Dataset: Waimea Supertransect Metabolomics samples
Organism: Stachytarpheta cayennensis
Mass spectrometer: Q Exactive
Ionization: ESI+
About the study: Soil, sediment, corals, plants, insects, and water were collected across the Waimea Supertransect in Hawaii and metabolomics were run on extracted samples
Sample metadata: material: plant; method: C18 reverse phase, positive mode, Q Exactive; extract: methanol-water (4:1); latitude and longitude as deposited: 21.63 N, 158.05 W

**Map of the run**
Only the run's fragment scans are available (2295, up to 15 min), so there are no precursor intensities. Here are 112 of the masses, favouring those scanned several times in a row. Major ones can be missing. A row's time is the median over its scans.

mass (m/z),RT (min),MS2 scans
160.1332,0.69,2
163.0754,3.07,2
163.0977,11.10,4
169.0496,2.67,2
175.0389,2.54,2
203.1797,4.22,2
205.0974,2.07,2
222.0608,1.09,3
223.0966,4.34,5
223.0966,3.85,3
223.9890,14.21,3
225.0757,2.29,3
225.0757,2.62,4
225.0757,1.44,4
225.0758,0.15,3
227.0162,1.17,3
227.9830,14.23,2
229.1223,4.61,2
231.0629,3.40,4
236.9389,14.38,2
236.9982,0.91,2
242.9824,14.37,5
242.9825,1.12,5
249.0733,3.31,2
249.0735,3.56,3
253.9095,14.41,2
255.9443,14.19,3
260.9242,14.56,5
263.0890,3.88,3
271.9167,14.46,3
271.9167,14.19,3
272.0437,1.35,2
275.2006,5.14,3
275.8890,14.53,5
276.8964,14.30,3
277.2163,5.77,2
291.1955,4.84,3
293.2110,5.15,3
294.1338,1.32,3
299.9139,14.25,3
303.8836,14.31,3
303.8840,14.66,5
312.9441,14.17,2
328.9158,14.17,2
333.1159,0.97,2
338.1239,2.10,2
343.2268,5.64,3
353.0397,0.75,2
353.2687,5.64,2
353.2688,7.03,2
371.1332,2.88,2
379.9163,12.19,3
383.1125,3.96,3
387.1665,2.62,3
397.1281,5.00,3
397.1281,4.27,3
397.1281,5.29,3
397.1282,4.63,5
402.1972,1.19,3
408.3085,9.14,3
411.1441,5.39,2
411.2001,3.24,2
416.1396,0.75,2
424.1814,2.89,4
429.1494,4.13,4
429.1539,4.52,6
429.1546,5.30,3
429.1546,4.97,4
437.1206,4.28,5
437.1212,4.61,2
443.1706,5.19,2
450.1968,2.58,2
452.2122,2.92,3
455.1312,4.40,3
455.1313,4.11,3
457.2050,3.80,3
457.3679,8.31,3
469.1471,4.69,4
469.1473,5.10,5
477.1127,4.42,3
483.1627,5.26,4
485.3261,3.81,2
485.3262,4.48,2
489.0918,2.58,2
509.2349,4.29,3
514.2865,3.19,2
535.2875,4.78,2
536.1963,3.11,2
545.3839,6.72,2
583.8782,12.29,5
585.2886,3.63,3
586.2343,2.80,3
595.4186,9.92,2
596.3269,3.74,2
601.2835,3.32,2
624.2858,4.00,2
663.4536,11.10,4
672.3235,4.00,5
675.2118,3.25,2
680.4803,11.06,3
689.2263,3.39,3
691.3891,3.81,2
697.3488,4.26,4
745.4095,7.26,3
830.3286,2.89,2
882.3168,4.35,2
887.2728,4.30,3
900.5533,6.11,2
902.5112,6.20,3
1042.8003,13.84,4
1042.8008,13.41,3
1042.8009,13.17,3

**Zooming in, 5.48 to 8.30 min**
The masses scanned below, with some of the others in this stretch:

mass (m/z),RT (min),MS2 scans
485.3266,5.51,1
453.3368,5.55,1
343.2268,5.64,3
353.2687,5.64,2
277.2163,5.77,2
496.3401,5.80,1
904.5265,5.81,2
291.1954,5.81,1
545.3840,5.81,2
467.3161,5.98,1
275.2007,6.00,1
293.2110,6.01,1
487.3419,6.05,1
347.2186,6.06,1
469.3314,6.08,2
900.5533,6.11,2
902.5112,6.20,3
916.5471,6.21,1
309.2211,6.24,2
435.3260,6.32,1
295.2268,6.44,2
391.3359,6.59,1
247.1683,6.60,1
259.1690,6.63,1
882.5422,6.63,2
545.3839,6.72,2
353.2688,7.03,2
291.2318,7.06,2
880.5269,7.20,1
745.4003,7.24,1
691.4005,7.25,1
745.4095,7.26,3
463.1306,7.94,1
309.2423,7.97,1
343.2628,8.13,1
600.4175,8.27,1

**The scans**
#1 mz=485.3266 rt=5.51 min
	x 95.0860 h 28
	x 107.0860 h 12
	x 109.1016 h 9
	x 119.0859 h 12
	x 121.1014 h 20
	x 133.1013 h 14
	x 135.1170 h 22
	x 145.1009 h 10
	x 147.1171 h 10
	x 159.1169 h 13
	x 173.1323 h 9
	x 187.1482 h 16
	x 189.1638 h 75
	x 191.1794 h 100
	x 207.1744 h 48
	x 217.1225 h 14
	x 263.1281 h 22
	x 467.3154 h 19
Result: Composition C30H45O5+; not identified further.
Annotated peaks: 95.0860 = C7H11+; 107.0860 = C8H11+; 109.1016 = C8H13+; 119.0859 = C9H11+; 121.1014 = C9H13+; 133.1013 = C10H13+; 135.1170 = C10H15+; 145.1009 = C11H13+; 147.1171 = C11H15+; 159.1169 = C12H15+; 173.1323 = C13H17+; 187.1482 = C14H19+; 189.1638 = C14H21+; 191.1794 = C14H23+; 207.1744 = C14H23O+; 217.1225 = C14H17O2+; 263.1281 = C15H19O4+; 467.3154 = C30H43O4+ (H2O lost)

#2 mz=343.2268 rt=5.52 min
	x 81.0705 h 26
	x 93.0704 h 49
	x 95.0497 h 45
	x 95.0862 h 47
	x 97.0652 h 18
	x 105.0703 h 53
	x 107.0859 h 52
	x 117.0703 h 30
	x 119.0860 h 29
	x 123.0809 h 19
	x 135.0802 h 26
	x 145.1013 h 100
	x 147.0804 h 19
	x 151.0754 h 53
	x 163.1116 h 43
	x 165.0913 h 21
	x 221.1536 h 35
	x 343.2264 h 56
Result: Composition C22H31O3+; not identified further.
Annotated peaks: 81.0705 = C6H9+; 93.0704 = C7H9+; 95.0497 = C6H7O+; 95.0862 = C7H11+; 97.0652 = C6H9O+; 105.0703 = C8H9+; 107.0859 = C8H11+; 117.0703 = C9H9+; 119.0860 = C9H11+; 123.0809 = C8H11O+; 135.0802 = C9H11O+; 145.1013 = C11H13+; 147.0804 = C10H11O+; 151.0754 = C9H11O2+; 163.1116 = C11H15O+; 165.0913 = C10H13O2+; 221.1536 = C14H21O2+; 343.2264 = C22H31O3+ (precursor)

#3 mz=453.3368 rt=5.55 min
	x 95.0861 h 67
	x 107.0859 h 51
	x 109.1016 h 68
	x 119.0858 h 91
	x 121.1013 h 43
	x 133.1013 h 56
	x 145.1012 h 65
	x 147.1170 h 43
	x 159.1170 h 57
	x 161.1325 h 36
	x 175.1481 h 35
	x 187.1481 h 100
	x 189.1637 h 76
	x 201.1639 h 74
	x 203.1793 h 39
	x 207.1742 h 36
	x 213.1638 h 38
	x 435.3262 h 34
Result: Composition C30H45O3+; not identified further. Class: Prenol lipids.
Annotated peaks: 95.0861 = C7H11+; 107.0859 = C8H11+; 109.1016 = C8H13+; 119.0858 = C9H11+; 121.1013 = C9H13+; 133.1013 = C10H13+; 145.1012 = C11H13+; 147.1170 = C11H15+; 159.1170 = C12H15+; 161.1325 = C12H17+; 175.1481 = C13H19+; 187.1481 = C14H19+; 189.1637 = C14H21+; 201.1639 = C15H21+; 203.1793 = C15H23+; 207.1742 = C14H23O+; 213.1638 = C16H21+; 435.3262 = C30H43O2+ (H2O lost)

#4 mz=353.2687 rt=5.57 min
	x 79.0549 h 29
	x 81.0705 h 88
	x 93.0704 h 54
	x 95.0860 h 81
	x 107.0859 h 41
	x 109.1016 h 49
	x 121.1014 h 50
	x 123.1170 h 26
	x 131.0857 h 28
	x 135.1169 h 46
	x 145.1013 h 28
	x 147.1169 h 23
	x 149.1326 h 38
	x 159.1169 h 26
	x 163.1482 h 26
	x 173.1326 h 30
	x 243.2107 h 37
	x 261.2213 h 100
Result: Composition C21H37O4+; not identified further. Class: Fatty Acyls.
Annotated peaks: 79.0549 = C6H7+; 81.0705 = C6H9+; 93.0704 = C7H9+; 95.0860 = C7H11+; 107.0859 = C8H11+; 109.1016 = C8H13+; 121.1014 = C9H13+; 123.1170 = C9H15+; 131.0857 = C10H11+; 135.1169 = C10H15+; 145.1013 = C11H13+; 147.1169 = C11H15+; 149.1326 = C11H17+; 159.1169 = C12H15+; 163.1482 = C12H19+; 173.1326 = C13H17+; 243.2107 = C18H27+; 261.2213 = C18H29O+ (C3H8O3 lost)

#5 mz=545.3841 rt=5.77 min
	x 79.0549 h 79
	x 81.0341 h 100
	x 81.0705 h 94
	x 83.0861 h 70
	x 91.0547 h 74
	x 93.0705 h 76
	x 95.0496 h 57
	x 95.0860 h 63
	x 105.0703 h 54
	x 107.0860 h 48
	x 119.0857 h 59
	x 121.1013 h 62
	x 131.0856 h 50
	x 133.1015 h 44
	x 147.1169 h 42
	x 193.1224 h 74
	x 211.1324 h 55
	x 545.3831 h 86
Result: Composition C33H53O6+; not identified further.
Annotated peaks: 79.0549 = C6H7+; 81.0341 = C5H5O+; 81.0705 = C6H9+; 83.0861 = C6H11+; 91.0547 = C7H7+; 93.0705 = C7H9+; 95.0496 = C6H7O+; 95.0860 = C7H11+; 105.0703 = C8H9+; 107.0860 = C8H11+; 119.0857 = C9H11+; 121.1013 = C9H13+; 131.0856 = C10H11+; 133.1015 = C10H13+; 147.1169 = C11H15+; 193.1224 = C12H17O2+; 211.1324 = C12H19O3+; 545.3831 = C33H53O6+ (precursor)

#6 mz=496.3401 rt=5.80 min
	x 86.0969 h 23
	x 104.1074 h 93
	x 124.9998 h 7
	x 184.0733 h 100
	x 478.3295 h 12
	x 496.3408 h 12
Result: [M+H]+ of LPC 16:0, C24H50NO7P (rule-based lipid annotation).
Annotated peaks: 86.0969 = C5H12N+; 104.1074 = C5H14NO+; 124.9998 = C2H6O4P+; 184.0733 = C5H15NO4P+; 478.3295 = C24H49NO6P+ (H2O lost); 496.3408 = C24H51NO7P+ (precursor)

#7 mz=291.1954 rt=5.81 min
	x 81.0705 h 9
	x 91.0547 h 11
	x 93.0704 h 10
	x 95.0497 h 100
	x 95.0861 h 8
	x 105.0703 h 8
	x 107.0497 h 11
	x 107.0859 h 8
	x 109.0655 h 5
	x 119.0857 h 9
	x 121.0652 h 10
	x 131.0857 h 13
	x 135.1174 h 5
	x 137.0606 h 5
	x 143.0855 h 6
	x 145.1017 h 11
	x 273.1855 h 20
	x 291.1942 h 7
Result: Composition C18H27O3+; not identified further.
Annotated peaks: 81.0705 = C6H9+; 91.0547 = C7H7+; 93.0704 = C7H9+; 95.0497 = C6H7O+; 95.0861 = C7H11+; 105.0703 = C8H9+; 107.0497 = C7H7O+; 107.0859 = C8H11+; 109.0655 = C7H9O+; 119.0857 = C9H11+; 121.0652 = C8H9O+; 131.0857 = C10H11+; 135.1174 = C10H15+; 137.0606 = C8H9O2+; 143.0855 = C11H11+; 145.1017 = C11H13+; 273.1855 = C18H25O2+ (H2O lost); 291.1942 = C18H27O3+ (precursor)

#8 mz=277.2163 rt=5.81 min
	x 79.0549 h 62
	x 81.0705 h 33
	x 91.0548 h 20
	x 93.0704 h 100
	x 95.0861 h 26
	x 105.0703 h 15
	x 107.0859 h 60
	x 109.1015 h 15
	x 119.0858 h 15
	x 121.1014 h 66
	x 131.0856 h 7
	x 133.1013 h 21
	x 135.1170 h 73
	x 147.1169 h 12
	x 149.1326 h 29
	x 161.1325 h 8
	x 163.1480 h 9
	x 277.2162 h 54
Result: Composition C18H29O2+; not identified further.
Annotated peaks: 79.0549 = C6H7+; 81.0705 = C6H9+; 91.0548 = C7H7+; 93.0704 = C7H9+; 95.0861 = C7H11+; 105.0703 = C8H9+; 107.0859 = C8H11+; 109.1015 = C8H13+; 119.0858 = C9H11+; 121.1014 = C9H13+; 131.0856 = C10H11+; 133.1013 = C10H13+; 135.1170 = C10H15+; 147.1169 = C11H15+; 149.1326 = C11H17+; 161.1325 = C12H17+; 163.1480 = C12H19+; 277.2162 = C18H29O2+ (precursor)

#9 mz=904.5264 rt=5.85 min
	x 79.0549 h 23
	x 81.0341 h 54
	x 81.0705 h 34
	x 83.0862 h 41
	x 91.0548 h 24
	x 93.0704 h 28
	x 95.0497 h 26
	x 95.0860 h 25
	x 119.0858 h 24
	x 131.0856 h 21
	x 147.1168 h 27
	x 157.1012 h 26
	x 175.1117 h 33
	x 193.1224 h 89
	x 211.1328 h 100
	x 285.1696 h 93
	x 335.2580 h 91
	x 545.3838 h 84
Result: Ion C45H78NO17+, likely [M+NH4]+ of C45H74O17; structure open.
Annotated peaks: 79.0549 = C6H7+; 81.0341 = C5H5O+; 81.0705 = C6H9+; 83.0862 = C6H11+; 91.0548 = C7H7+; 93.0704 = C7H9+; 95.0497 = C6H7O+; 95.0860 = C7H11+; 119.0858 = C9H11+; 131.0856 = C10H11+; 147.1168 = C11H15+; 157.1012 = C12H13+; 175.1117 = C12H15O+; 193.1224 = C12H17O2+; 211.1328 = C12H19O3+; 285.1696 = C15H25O5+; 335.2580 = C21H35O3+; 545.3838 = C33H53O6+

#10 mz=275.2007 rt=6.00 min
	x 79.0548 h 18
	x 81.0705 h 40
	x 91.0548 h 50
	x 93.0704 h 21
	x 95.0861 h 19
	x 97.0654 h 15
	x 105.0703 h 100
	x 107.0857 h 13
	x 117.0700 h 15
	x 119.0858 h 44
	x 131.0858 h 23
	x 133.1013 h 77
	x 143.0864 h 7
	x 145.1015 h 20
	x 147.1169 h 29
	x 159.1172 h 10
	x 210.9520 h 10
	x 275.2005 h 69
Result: Composition C18H27O2+; not identified further. Class: Fatty Acyls.
Annotated peaks: 79.0548 = C6H7+; 81.0705 = C6H9+; 91.0548 = C7H7+; 93.0704 = C7H9+; 95.0861 = C7H11+; 97.0654 = C6H9O+; 105.0703 = C8H9+; 107.0857 = C8H11+; 117.0700 = C9H9+; 119.0858 = C9H11+; 131.0858 = C10H11+; 133.1013 = C10H13+; 143.0864 = C11H11+; 145.1015 = C11H13+; 147.1169 = C11H15+; 159.1172 = C12H15+; 275.2005 = C18H27O2+ (precursor)

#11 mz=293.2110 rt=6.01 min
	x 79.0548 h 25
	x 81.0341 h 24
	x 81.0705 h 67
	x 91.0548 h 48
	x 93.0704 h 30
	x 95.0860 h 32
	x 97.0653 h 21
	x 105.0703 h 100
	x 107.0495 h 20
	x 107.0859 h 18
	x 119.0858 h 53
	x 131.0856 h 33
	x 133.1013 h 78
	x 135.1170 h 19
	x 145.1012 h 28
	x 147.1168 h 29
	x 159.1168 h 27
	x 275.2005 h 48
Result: Ion C18H29O3+, likely [M+H]+ of C18H28O3; structure open.
Annotated peaks: 79.0548 = C6H7+; 81.0341 = C5H5O+; 81.0705 = C6H9+; 91.0548 = C7H7+; 93.0704 = C7H9+; 95.0860 = C7H11+; 97.0653 = C6H9O+; 105.0703 = C8H9+; 107.0495 = C7H7O+; 107.0859 = C8H11+; 119.0858 = C9H11+; 131.0856 = C10H11+; 133.1013 = C10H13+; 135.1170 = C10H15+; 145.1012 = C11H13+; 147.1168 = C11H15+; 159.1168 = C12H15+; 275.2005 = C18H27O2+ (H2O lost)

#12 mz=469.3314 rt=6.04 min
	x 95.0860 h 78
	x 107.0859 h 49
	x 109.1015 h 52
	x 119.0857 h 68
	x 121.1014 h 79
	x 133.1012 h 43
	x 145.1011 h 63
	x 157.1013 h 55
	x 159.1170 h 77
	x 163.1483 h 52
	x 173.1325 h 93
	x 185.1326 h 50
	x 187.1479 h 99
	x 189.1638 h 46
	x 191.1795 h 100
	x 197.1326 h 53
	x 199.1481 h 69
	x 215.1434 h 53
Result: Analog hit: Machaerogenin | CC1(CO)CC2C3=CCC4C5(C)CCC(O)C(C)(C)C5CCC4(C)C3(C)CCC23CC1OC3=O | [M+H]+ | delta -2.0157 | -H2. Ion C30H45O4+, neutral C30H44O4. Reads as two fewer hydrogens (one more ring or double bond). Treat the relationship as a lead only.
Annotated peaks: 95.0860 = C7H11+; 107.0859 = C8H11+; 109.1015 = C8H13+; 119.0857 = C9H11+; 121.1014 = C9H13+; 133.1012 = C10H13+; 145.1011 = C11H13+; 157.1013 = C12H13+; 159.1170 = C12H15+; 163.1483 = C12H19+; 173.1325 = C13H17+; 185.1326 = C14H17+; 187.1479 = C14H19+; 189.1638 = C14H21+; 191.1795 = C14H23+; 197.1326 = C15H17+; 199.1481 = C15H19+; 215.1434 = C15H19O+

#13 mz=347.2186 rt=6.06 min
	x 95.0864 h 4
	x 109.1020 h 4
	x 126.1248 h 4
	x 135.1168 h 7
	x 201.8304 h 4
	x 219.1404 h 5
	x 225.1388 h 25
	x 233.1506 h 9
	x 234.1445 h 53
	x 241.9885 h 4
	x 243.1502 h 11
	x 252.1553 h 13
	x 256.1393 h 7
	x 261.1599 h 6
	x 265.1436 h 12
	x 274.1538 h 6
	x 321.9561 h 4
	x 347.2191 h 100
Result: By mass alone: 135.1168 C10H15+. Formula: undetermined. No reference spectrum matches.

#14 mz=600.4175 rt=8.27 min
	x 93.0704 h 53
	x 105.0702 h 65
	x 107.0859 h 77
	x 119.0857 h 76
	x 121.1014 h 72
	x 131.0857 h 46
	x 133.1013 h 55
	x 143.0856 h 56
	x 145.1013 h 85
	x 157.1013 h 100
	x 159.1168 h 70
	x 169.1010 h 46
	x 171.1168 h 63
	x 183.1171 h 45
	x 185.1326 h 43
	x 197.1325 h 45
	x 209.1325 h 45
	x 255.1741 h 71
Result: By mass alone: 171.1168 C13H15+, 169.1010 C13H13+, 159.1168 C12H15+, 157.1013 C12H13+, 145.1013 C11H13+, 143.0856 C11H11+, 133.1013 C10H13+, 131.0857 C10H11+, 121.1014 C9H13+, 119.0857 C9H11+, 107.0859 C8H11+, 105.0702 C8H9+, 93.0704 C7H9+. Ranked ion formulas (unconfirmed): C36H59NO4P+, score 0.26. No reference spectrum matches.

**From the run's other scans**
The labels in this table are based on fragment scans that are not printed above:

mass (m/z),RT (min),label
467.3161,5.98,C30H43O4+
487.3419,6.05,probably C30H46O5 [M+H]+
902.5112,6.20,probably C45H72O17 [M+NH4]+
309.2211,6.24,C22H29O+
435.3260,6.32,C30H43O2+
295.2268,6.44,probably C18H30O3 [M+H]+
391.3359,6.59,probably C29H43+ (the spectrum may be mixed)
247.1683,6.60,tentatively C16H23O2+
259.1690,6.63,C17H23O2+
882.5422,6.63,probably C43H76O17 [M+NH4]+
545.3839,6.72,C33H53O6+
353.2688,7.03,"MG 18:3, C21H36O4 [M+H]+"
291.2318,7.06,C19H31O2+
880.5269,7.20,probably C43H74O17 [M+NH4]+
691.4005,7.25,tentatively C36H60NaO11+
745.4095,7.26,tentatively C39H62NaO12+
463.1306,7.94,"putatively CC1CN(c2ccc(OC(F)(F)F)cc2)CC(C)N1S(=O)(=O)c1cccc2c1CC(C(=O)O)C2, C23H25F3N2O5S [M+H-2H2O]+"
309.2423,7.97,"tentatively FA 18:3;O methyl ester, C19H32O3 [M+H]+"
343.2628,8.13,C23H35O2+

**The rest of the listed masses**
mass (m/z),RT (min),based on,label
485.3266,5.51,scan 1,C30H45O5+
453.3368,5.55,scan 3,C30H45O3+
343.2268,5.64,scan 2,C22H31O3+
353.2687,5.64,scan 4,C21H37O4+
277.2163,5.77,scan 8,C18H29O2+
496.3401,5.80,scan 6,"LPC 16:0, C24H50NO7P [M+H]+"
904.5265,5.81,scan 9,probably C45H74O17 [M+NH4]+
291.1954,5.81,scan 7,C18H27O3+
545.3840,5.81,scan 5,C33H53O6+
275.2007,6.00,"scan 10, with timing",probably [M+H-H2O]+ of the molecule that gives 293.2110 (C18H28O3)
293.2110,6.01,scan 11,probably C18H28O3 [M+H]+
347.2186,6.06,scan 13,unknown
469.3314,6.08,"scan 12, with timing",probably [M+H-H2O]+ of the molecule that gives 487.3419 (C30H46O5)
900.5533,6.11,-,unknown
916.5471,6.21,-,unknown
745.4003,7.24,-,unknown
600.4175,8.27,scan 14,unknown

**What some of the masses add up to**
- At 6.01 min, 2 masses probably come from one molecule, C18H28O3: 293.2110 [M+H]+ and 275.2007 [M+H-H2O]+.
- At 6.05 min, 2 masses probably come from one molecule, C30H46O5: 487.3419 [M+H]+ and 469.3314 [M+H-H2O]+.